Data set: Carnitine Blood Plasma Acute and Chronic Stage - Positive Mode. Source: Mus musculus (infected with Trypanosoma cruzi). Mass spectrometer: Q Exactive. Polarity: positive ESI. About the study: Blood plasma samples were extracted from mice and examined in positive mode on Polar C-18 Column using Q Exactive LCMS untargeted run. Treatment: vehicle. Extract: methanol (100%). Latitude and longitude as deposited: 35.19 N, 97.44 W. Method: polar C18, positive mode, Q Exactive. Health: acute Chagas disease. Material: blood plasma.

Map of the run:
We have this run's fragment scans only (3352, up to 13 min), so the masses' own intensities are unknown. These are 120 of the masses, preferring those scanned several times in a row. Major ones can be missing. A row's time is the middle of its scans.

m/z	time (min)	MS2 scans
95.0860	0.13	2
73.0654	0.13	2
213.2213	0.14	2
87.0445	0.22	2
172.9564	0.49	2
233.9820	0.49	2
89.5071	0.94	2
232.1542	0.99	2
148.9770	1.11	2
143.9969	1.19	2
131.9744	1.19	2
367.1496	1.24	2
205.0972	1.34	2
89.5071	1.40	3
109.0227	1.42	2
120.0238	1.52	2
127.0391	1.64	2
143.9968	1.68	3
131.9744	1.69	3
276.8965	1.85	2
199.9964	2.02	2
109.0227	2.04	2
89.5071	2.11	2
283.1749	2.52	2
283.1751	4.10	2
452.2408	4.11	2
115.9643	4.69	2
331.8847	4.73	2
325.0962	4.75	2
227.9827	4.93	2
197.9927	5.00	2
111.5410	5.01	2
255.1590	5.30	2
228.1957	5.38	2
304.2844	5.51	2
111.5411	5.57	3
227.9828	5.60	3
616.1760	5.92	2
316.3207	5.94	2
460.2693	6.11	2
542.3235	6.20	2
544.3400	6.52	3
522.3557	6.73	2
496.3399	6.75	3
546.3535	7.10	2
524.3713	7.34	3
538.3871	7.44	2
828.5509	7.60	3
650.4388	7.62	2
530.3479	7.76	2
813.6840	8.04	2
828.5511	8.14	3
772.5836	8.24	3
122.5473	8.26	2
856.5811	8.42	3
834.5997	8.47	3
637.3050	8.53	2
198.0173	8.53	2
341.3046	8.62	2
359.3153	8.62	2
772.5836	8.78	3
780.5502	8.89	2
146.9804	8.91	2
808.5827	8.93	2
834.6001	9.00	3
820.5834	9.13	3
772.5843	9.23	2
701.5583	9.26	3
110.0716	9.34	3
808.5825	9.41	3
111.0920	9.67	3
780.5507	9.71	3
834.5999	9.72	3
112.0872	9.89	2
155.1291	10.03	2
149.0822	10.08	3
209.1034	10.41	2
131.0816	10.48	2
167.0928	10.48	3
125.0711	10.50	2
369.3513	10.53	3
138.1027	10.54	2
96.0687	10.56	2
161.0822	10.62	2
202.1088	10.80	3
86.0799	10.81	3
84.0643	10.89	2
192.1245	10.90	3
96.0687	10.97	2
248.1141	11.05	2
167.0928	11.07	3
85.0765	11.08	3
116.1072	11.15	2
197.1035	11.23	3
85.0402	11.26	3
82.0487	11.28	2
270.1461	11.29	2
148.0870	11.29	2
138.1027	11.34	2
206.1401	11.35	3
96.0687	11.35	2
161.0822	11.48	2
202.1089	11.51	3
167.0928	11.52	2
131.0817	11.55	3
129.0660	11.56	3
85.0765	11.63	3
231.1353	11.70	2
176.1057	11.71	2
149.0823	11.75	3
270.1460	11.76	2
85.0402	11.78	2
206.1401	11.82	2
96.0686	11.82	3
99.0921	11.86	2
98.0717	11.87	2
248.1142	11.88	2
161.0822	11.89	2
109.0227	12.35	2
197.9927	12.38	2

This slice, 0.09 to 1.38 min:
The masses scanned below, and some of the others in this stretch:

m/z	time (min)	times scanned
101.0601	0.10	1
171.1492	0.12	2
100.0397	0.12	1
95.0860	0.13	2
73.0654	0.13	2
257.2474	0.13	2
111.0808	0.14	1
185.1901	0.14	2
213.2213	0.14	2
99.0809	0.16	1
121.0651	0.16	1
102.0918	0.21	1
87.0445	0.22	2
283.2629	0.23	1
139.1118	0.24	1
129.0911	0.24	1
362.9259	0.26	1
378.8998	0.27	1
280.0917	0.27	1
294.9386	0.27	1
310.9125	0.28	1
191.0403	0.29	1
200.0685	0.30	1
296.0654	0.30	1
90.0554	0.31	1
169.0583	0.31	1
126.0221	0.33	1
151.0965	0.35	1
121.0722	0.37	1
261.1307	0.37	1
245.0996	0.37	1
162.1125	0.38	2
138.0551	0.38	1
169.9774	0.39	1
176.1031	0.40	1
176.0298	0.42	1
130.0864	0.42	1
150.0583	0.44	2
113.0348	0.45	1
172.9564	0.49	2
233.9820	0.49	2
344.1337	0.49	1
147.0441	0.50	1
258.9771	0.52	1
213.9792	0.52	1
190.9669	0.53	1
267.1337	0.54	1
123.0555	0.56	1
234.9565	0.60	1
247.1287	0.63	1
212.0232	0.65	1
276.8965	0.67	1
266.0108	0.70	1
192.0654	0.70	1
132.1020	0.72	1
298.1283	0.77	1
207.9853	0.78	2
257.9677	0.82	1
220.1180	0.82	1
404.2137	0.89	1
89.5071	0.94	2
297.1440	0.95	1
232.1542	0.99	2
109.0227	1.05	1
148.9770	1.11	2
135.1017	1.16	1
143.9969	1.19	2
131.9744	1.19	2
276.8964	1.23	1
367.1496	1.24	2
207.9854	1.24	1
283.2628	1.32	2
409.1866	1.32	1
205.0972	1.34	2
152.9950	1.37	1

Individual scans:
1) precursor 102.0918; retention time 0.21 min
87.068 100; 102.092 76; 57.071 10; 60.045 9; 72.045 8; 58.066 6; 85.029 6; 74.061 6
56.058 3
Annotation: Tentative composition C5H12NO+.
Annotated peaks:
- 102.092 C5H12NO+ (precursor)
- 74.061 C3H8NO+ (loss of C2H4)
- 72.045 C3H6NO+ (loss of C2H6)
- 60.045 C2H6NO+ (loss of C3H6)
- 58.066 C3H8N+ (loss of C2H4O)
- 57.071 C4H9+ (loss of CH3NO)

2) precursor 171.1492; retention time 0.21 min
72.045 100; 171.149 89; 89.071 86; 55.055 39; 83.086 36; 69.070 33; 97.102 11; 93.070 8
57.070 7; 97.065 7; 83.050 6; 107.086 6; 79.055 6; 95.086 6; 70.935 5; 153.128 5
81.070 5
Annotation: Likely formula C9H18N2O ([M+H]+, ion C9H19N2O+).
Annotated peaks:
- 171.149 C9H19N2O+ (precursor)
- 107.086 C8H11+
- 97.102 C7H13+ (loss of C2H6N2O)
- 97.065 C6H9O+ (loss of C3H10N2)
- 95.086 C7H11+ (loss of C2H8N2O)
- 93.070 C7H9+
- 89.071 C3H9N2O+ (loss of C6H10)
- 83.086 C6H11+ (loss of C3H8N2O)
- 83.050 C5H7O+ (loss of C4H12N2)
- 81.070 C6H9+ (loss of C3H10N2O)
- 79.055 C6H7+
- 72.045 C3H6NO+ (loss of C6H13N)
- 69.070 C5H9+
- 57.070 C4H9+
- 55.055 C4H7+
Candidates for C9H18N2O [M+H]+, with the chance of each:
- 3-Cyclohexyl-1,1-dimethylurea, CN(C)C(=O)NC1CCCCC1 (0.24)
- none of these (0.76)

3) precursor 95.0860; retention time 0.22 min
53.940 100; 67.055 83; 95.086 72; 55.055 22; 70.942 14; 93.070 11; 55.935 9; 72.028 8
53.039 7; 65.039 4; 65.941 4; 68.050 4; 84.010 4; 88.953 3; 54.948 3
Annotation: The ion is C7H11+. A better scan would help confirm this.

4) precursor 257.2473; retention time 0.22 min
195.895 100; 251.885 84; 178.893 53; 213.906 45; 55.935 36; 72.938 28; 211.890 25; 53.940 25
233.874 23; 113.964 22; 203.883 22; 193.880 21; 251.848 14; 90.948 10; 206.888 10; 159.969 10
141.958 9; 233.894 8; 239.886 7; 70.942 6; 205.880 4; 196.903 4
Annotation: Reads as inorganic or metal-containing ion.

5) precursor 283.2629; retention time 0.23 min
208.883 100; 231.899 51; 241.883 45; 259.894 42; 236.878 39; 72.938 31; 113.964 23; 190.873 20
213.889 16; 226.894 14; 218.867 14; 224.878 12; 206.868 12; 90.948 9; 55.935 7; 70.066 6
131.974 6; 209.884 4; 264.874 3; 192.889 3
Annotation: Reads as inorganic or metal-containing ion.

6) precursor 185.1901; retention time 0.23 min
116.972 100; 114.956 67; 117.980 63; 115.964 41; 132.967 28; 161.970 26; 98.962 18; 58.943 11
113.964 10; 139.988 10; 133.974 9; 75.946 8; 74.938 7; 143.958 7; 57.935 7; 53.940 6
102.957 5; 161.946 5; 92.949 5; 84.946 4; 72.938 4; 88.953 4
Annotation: Reads as inorganic or metal-containing ion.

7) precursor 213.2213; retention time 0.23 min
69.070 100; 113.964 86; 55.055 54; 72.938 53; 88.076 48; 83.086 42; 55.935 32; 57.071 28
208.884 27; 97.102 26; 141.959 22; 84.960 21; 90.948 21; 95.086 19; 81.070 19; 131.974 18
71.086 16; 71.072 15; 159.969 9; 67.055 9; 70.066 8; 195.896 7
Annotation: Likely formula C14H28O ([M+H]+, ion C14H29O+).

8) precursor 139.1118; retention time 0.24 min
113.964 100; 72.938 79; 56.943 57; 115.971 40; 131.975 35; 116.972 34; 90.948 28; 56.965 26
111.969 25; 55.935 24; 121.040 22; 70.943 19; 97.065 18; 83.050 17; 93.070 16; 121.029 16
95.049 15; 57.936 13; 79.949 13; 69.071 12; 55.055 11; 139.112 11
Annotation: Tentative composition C9H15O+. Much of the strong signal is not assigned to this ion.

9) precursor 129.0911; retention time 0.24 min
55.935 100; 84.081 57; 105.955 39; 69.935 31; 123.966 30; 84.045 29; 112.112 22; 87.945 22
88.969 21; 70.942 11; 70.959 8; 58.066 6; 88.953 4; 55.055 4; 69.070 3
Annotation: Small ions: 84.081 C5H10N+, 84.045 C4H6NO+, 58.066 C3H8N+.

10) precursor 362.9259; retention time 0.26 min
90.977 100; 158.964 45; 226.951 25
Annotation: Reads as salt cluster ion.

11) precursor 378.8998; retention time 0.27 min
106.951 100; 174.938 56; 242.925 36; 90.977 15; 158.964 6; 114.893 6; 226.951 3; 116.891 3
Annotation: Reads as inorganic or metal-containing ion.

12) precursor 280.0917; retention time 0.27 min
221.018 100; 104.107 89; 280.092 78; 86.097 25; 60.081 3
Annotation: Level 2: Glycero-3-phosphocholine | C8H20NO6P | [M+Na]+ | C[N+](C)(C)CCOP(=O)([O-])OCC(O)CO. (Lipids and lipid-like molecules / Glycerophospholipids).
Annotated peaks:
- 280.092 C8H20NNaO6P+ (precursor)
- 221.018 C5H11NaO6P+ (piece *CCOP(=O)([O-])OCC(O)CO)
- 104.107 C5H14NO+ choline
- 86.097 C5H12N+
- 60.081 C3H10N+ protonated trimethylamine

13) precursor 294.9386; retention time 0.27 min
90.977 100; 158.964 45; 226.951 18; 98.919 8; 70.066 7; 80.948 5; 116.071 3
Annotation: Reads as salt cluster ion.

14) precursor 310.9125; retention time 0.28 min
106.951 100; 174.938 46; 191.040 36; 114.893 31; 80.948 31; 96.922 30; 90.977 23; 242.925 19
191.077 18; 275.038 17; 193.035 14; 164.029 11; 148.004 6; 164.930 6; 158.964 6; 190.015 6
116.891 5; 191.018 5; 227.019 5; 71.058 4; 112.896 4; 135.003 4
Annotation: Reads as inorganic or metal-containing ion.

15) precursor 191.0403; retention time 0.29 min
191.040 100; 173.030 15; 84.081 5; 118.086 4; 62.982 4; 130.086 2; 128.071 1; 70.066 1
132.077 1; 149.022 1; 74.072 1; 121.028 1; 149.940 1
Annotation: Losses from the precursor: H2O to 173.030.

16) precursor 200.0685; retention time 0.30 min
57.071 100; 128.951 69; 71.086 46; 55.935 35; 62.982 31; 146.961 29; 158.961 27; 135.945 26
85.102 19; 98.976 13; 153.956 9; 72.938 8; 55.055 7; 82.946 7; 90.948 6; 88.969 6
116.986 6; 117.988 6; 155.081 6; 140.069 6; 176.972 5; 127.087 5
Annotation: The ion is C7H15KNO3+. This ion alone may not settle the call.

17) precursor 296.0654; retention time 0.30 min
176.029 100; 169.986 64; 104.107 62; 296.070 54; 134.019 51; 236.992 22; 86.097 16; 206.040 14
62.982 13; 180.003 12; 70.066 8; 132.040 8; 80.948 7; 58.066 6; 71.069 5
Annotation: Elutes with scan 12, and together they fit one molecule, C8H20NO6P, as [M+Na]+ there and [M+K]+ here. Without that clue: Losses from the precursor: C3H9N to 236.992. Small ions: 104.107 C5H14NO+, 86.097 C5H12N+, 70.066 C4H8N+, 58.066 C3H8N+.

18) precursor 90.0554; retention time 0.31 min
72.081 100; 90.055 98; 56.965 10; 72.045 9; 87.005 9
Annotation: The ion is C3H8NO2+.

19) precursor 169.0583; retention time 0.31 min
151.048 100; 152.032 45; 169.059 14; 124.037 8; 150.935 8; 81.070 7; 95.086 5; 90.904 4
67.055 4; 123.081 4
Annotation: C5H10N2O3, seen as [M+Na]+; assigned to Glutamine, NC(=O)CCC(N)C(=O)O. Class: Carboxylic acids and derivatives.
Annotated peaks:
- 169.059 C5H10N2NaO3+ (precursor)
- 152.032 C5H7NNaO3+ (loss of NH3)
- 151.048 C5H8N2NaO2+ (loss of H2O)
- 124.037 C4H7NNaO2+ (loss of CH3NO)
Candidates for C5H10N2O3 [M+Na]+, with the chance of each:
- Glutamine, NC(=O)CCC(N)C(=O)O (0.91)
- none of these (0.09)

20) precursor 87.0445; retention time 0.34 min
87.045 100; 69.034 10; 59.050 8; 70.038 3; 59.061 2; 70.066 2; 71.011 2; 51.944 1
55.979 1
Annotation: Losses from the precursor: H2O to 69.034, CO to 59.050. Small ions: 69.034 C4H5O+, 59.050 C3H7O+.

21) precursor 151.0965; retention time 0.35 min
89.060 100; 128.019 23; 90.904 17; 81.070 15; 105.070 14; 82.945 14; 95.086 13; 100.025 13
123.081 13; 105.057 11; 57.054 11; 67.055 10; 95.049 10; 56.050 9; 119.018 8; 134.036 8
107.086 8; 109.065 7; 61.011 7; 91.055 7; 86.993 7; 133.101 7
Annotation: The ion is C6H15O4+.

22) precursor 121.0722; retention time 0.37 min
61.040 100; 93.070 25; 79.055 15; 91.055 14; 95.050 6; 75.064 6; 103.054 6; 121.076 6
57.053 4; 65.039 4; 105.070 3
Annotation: Tentative composition C2H9N4O2+.

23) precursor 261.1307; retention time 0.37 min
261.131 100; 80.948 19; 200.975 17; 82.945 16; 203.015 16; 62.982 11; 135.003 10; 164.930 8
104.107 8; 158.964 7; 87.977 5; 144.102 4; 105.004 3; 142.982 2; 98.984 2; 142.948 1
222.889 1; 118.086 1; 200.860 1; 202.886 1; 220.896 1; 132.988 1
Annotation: The ion is C10H22NaO6+. This ion alone may not settle the call.

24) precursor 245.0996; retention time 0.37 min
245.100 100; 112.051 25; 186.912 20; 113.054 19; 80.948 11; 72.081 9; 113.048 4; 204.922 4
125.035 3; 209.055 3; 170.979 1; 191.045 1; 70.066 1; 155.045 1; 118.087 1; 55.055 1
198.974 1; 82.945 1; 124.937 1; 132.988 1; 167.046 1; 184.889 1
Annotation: Tentative composition C9H18NaO6+. This ion alone may not settle the call.

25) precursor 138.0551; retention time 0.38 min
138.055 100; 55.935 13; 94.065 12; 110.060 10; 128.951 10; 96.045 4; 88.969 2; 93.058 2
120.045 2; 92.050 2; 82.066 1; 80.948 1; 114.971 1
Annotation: The ion is C7H8NO2+.
Annotated peaks:
- 138.055 C7H8NO2+ (precursor)
- 120.045 C7H6NO+ (loss of H2O)
- 110.060 C6H8NO+ (loss of CO)
- 96.045 C5H6NO+ (loss of C2H2O)
- 94.065 C6H8N+ (loss of CO2)
- 93.058 C6H7N+•
- 92.050 C6H6N+ (loss of CH2O2)
- 82.066 C5H8N+ (loss of C2O2)

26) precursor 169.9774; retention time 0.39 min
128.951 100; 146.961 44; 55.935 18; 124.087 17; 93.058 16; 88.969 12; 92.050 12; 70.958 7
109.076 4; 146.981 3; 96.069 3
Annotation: Reads as inorganic or metal-containing ion.

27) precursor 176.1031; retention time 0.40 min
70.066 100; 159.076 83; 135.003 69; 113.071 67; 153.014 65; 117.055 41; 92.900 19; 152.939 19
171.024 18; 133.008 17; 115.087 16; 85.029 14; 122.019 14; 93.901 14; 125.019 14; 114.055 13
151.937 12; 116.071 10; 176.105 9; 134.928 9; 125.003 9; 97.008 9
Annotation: Tentatively Citrulline, NC(=O)NCCCC(N)C(=O)O (C6H13N3O3, [M+H]+). Class: Carboxylic acids and derivatives.
Annotated peaks:
- 176.105 C6H14N3O3+ (precursor)
- 159.076 C6H11N2O3+ (loss of NH3)
- 117.055 C5H9O3+ (loss of CH5N3)
- 116.071 C5H10NO2+ (loss of CH4N2O)
- 115.087 C5H11N2O+ (loss of CH3NO2)
- 114.055 C5H8NO2+ (loss of CH6N2O)
- 113.071 C5H9N2O+ (loss of CH5NO2)
- 85.029 C4H5O2+ (loss of C2H9N3O)
- 70.066 C4H8N+
Candidates for C6H13N3O3 [M+H]+, with the chance of each:
- Citrulline, NC(=O)NCCCC(N)C(=O)O (0.53)
- none of these (0.47)

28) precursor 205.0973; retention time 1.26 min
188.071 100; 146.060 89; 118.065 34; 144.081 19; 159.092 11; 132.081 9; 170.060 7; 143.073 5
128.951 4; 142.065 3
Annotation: C11H12N2O2, seen as [M+H]+. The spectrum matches Tryptophan, NC(Cc1c[nH]c2ccccc12)C(=O)O (MSI level 2). Compound class: Organoheterocyclic compounds / Indoles and derivatives.
Annotated peaks:
- 188.071 C11H10NO2+ (loss of NH3)
- 170.060 C11H8NO+ (loss of H2O + NH3)
- 159.092 C10H11N2+ tryptophan immonium
- 146.060 C9H8NO+ (loss of C2H5NO)
- 144.081 C10H10N+ (loss of CH3NO2)
- 142.065 C10H8N+ (loss of CH5NO2)
- 132.081 C9H10N+ (piece *Cc1c[nH]c2ccccc12)
- 118.065 C8H8N+ (piece *c1c[nH]c2ccccc12)

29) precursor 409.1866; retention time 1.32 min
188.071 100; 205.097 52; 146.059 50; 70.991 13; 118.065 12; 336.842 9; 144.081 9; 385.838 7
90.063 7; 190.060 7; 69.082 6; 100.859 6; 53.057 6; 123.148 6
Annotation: Appears at about the same time as scan 28, and together they fit one molecule, C11H12N2O2, as [M+H]+ there and [2M+H]+ here. Likely Tryptophan, NC(Cc1c[nH]c2ccccc12)C(=O)O (C11H12N2O2, [2M+H]+). Class: Indoles and derivatives. This ion alone may not settle the call.
Annotated peaks:
- 188.071 C11H10NO2+ (piece *C(Cc1c[nH]c2ccccc12)C(=O)O)
- 146.059 C7H6N4+•
- 144.081 C10H10N+
- 118.065 C8H8N+ (piece *c1c[nH]c2ccccc12)

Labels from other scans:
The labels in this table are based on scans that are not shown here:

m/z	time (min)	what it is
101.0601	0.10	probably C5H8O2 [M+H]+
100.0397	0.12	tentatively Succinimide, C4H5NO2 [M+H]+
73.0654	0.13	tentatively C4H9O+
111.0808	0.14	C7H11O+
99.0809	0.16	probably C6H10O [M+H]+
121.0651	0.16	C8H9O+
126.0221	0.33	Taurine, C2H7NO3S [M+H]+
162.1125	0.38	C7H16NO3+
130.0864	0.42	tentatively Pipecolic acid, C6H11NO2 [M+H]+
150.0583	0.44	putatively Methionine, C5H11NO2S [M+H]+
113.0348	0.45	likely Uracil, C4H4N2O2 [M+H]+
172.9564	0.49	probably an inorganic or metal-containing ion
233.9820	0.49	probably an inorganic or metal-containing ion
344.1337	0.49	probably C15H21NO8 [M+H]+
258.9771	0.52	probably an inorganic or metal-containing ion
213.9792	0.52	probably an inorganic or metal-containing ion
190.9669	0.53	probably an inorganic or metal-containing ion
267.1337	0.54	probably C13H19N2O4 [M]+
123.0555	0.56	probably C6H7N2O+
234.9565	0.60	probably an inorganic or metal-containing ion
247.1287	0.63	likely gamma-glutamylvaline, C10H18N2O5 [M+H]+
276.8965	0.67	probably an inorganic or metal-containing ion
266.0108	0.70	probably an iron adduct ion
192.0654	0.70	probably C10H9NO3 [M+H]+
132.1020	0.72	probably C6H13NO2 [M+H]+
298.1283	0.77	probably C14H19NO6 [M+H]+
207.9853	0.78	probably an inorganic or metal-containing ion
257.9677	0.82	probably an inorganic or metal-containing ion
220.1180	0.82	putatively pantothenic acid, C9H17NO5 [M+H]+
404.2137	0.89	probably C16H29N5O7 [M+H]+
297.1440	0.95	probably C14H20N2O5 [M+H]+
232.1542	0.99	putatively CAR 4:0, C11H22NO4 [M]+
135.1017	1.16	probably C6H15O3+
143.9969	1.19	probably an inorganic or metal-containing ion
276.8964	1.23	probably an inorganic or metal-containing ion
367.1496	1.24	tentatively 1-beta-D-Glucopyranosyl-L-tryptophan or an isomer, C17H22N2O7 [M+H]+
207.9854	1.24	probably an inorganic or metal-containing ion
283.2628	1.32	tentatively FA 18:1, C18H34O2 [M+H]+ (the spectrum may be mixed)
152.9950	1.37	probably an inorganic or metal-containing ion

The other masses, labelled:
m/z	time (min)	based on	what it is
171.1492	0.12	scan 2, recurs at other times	probably C9H18N2O [M+H]+ (perhaps background, or a peak's tail)
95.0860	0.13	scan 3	probably C7H11+
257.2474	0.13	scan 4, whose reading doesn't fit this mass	unlabelled
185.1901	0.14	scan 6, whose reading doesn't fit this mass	unlabelled
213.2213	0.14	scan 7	probably C14H28O [M+H]+
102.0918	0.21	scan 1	tentatively C5H12NO+
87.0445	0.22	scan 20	unlabelled
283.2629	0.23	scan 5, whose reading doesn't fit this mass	unlabelled
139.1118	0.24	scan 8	tentatively C9H15O+ (the spectrum may be mixed)
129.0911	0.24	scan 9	unlabelled
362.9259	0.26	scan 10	probably a salt cluster ion
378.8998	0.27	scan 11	probably an inorganic or metal-containing ion
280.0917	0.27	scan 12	putatively Glycero-3-phosphocholine, C8H20NO6P [M+Na]+
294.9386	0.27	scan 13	probably a salt cluster ion
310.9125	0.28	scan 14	probably an inorganic or metal-containing ion
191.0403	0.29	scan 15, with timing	probably [M+2Na-H]+ of the molecule that gives 169.0583 (Glutamine)
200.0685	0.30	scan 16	probably C7H15KNO3+
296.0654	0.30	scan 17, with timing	probably [M+K]+ of the molecule that gives 280.0917 (putatively Glycero-3-phosphocholine)
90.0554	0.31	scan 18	probably C3H8NO2+
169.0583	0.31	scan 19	Glutamine, C5H10N2O3 [M+Na]+
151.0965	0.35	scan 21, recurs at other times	probably C6H15O4+ (perhaps background, or a peak's tail)
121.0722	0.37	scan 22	tentatively C2H9N4O2+
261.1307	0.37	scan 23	probably C10H22NaO6+
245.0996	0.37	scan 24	tentatively C9H18NaO6+
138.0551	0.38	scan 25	C7H8NO2+
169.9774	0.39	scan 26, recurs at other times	probably an inorganic or metal-containing ion (perhaps background, or a peak's tail)
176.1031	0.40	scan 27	tentatively Citrulline, C6H13N3O3 [M+H]+
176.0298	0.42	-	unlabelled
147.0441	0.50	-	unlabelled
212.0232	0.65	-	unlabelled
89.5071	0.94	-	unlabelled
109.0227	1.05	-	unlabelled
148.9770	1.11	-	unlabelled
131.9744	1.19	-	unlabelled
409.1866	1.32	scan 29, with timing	probably [2M+H]+ of the molecule that gives 205.0972 (putatively Tryptophan)
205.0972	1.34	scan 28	putatively Tryptophan, C11H12N2O2 [M+H]+

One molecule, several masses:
- At 0.27 min, 2 masses probably come from one molecule, putatively Glycero-3-phosphocholine (C8H20NO6P): 280.0917 [M+Na]+ and 296.0654 [M+K]+.
- At 0.31 min, 2 masses probably come from one molecule, Glutamine (C5H10N2O3): 169.0583 [M+Na]+ and 191.0403 [M+2Na-H]+.
- At 1.34 min, 2 masses probably come from one molecule, putatively Tryptophan (C11H12N2O2): 205.0972 [M+H]+ and 409.1866 [2M+H]+.